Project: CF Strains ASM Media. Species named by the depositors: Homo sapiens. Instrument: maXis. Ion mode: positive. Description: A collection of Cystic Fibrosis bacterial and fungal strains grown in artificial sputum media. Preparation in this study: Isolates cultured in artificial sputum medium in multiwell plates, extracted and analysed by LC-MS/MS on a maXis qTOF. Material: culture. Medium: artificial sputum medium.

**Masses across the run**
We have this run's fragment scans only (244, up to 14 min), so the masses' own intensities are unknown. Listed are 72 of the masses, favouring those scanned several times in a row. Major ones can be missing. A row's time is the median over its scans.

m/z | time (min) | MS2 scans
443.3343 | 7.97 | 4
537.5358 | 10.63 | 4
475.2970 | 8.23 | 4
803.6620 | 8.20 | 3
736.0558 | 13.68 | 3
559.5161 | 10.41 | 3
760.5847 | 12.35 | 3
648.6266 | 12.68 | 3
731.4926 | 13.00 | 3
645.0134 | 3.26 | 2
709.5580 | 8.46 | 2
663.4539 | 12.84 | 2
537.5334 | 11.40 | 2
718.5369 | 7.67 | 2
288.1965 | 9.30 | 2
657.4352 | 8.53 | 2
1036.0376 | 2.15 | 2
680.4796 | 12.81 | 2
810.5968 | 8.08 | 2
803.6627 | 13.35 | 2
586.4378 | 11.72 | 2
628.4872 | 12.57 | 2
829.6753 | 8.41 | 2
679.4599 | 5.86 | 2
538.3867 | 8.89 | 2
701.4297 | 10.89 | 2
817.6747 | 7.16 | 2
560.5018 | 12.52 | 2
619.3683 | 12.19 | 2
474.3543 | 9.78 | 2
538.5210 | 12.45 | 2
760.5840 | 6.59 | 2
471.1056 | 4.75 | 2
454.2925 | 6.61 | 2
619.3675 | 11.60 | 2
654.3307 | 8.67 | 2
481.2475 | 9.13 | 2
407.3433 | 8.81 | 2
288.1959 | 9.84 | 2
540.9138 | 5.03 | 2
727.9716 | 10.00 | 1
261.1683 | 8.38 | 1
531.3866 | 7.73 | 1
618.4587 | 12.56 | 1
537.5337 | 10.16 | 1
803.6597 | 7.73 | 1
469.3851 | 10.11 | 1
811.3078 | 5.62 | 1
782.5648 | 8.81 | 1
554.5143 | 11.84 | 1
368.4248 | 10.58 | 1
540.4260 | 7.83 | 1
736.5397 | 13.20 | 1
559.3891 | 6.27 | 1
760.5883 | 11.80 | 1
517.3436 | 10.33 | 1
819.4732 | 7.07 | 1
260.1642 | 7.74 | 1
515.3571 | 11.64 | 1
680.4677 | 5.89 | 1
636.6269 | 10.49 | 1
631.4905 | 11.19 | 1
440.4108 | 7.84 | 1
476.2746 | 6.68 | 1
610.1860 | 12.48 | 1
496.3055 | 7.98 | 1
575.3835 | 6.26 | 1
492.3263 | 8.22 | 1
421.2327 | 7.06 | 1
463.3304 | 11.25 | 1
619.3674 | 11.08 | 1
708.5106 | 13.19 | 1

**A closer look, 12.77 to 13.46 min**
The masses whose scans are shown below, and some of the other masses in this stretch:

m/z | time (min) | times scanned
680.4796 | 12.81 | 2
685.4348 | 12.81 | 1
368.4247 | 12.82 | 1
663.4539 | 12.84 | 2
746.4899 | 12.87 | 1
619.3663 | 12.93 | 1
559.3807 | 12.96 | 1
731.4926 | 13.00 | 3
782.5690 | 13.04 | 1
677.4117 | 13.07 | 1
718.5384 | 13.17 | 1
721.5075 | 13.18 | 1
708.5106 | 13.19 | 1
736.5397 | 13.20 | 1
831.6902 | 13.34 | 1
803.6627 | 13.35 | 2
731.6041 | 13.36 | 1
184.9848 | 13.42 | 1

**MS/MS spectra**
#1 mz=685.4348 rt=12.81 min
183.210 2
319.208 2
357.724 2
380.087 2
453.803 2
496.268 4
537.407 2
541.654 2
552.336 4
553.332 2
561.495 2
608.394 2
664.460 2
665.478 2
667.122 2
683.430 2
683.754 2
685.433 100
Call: The ion is C42H63NaO4P+. This ion alone may not settle the call.

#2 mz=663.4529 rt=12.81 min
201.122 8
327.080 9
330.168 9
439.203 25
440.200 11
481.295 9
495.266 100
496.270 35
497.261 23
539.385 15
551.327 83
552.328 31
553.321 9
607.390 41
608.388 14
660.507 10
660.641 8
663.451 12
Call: [M+H]+ of C42H63O4P; a weak lead is Tris(2,4-di-tert-butylphenyl)phosphate, CC(C)(C)c1ccc(OP(=O)(Oc2ccc(C(C)(C)C)cc2C(C)(C)C)Oc2ccc(C(C)(C)C)cc2C(C)(C)C)c(C(C)(C)C)c1 or something close to it. (p = 0.58). Class: Organic phosphoric acids and derivatives.
Annotated peaks: 439.203 = C26H32O4P+ | 495.266 = C30H40O4P+ | 551.327 = C34H48O4P+ | 607.390 = C38H56O4P+ loss of C4H8 | 663.451 = C42H64O4P+ precursor
Structure candidates for C42H63O4P [M+H]+, most likely first: Tris(2,4-di-tert-butylphenyl)phosphate, CC(C)(C)c1ccc(OP(=O)(Oc2ccc(C(C)(C)C)cc2C(C)(C)C)Oc2ccc(C(C)(C)C)cc2C(C)(C)C)c(C(C)(C)C)c1, p=0.43 | tris(2,6-ditert-butylphenyl) phosphate, CC(C)(C)c1cccc(C(C)(C)C)c1OP(=O)(Oc1c(C(C)(C)C)cccc1C(C)(C)C)Oc1c(C(C)(C)C)cccc1C(C)(C)C, p=0.04 | tris(2,5-ditert-butylphenyl) phosphate, CC(C)(C)c1ccc(C(C)(C)C)c(OP(=O)(Oc2cc(C(C)(C)C)ccc2C(C)(C)C)Oc2cc(C(C)(C)C)ccc2C(C)(C)C)c1, p=0.03 | something else, p=0.50

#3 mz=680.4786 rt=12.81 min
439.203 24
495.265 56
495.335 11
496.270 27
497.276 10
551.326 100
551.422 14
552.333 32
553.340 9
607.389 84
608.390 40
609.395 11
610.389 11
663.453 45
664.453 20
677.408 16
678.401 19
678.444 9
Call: Appears at about the same time as scan 2, and together they fit one molecule, C42H63O4P, as [M+H]+ there and [M+NH4]+ here. So this ion is probably C42H67NO4P+.
Annotated peaks: 439.203 = C26H32O4P+ | 495.265 = C30H40O4P+ | 551.326 = C34H48O4P+ | 553.340 = C34H50O4P+ | 607.389 = C38H56O4P+ loss of C4H11N | 663.453 = C42H64O4P+ loss of NH3 | 664.453 = C41H63NO4P+ loss of CH4

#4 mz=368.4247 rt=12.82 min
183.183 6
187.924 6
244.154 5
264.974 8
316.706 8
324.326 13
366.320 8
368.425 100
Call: Tentative composition C25H54N+.

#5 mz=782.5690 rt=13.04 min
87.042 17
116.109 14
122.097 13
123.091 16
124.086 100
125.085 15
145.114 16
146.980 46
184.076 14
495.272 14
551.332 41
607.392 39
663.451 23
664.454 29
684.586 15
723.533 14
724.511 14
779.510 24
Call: Tentatively the lipid PC 34:1 (C42H82NO8P, [M+Na]+). This scan alone may not settle the call. (p = 0.62).
Annotated peaks: 122.097 = C8H12N+ | 184.076 = C12H10NO+ | 684.586 = C42H79NNaO4+ loss of H3PO4

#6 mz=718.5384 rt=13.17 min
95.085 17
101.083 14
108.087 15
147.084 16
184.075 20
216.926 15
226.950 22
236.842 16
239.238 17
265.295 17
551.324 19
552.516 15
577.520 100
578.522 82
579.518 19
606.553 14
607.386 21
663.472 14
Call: The ion is C39H77NO8P+.

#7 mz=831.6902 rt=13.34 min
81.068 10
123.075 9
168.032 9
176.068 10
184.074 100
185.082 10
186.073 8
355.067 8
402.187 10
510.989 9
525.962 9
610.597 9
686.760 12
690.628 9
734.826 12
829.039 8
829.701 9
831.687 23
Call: Tentative composition C47H96N2O7P+. This scan alone may not settle the call. (p = 0.72).
Annotated peaks: 123.075 = C3H11N2O3+ | 184.074 = C5H15NO4P+ | 185.082 = C9H13O4+ | 831.687 = C47H96N2O7P+ precursor

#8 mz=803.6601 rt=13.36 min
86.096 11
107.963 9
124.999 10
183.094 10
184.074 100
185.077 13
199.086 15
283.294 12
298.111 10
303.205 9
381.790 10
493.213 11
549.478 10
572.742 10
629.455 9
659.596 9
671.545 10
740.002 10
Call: Tentative composition C45H92N2O7P+.
Annotated peaks: 86.096 = C5H12N+ | 184.074 = C5H15NO4P+ | 199.086 = C12H11N2O+ | 303.205 = C18H27N2O2+ | 549.478 = C30H66N2O4P+ | 671.545 = C38H76N2O5P+

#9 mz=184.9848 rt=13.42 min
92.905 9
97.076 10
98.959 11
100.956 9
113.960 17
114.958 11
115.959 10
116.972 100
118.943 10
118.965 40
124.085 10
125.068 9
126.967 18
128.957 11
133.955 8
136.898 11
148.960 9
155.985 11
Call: Likely inorganic or metal-containing ion. This scan alone may not settle the call. (p = 0.77)

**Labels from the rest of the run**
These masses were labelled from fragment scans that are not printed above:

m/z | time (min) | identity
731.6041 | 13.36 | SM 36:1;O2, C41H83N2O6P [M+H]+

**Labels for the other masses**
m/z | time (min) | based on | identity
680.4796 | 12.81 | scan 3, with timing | probably [M+NH4]+ of the molecule that gives 663.4539 (tentatively Tris(2,4-di-tert-butylphenyl)phosphate or an isomer), usually a lab contaminant
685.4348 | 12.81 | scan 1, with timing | probably [M+Na]+ of the molecule that gives 663.4539 (tentatively Tris(2,4-di-tert-butylphenyl)phosphate or an isomer), usually a lab contaminant
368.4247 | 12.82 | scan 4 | tentatively C25H54N+
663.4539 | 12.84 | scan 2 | tentatively Tris(2,4-di-tert-butylphenyl)phosphate or an isomer, C42H63O4P [M+H]+, usually a lab contaminant
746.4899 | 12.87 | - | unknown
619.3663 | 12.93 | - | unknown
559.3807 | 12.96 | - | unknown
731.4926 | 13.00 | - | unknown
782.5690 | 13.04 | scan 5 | tentatively PC 34:1, C42H82NO8P [M+Na]+
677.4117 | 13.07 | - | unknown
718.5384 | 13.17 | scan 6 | probably C39H77NO8P+
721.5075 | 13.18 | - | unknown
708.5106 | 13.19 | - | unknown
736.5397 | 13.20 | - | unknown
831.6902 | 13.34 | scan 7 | tentatively C47H96N2O7P+
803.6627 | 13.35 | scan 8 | tentatively C45H92N2O7P+
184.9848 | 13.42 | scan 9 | probably an inorganic or metal-containing ion

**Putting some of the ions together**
- At 12.84 min, 3 masses probably come from one molecule, tentatively Tris(2,4-di-tert-butylphenyl)phosphate or an isomer (C42H63O4P), usually a lab contaminant: 663.4539 [M+H]+, 685.4348 [M+Na]+ and 680.4796 [M+NH4]+.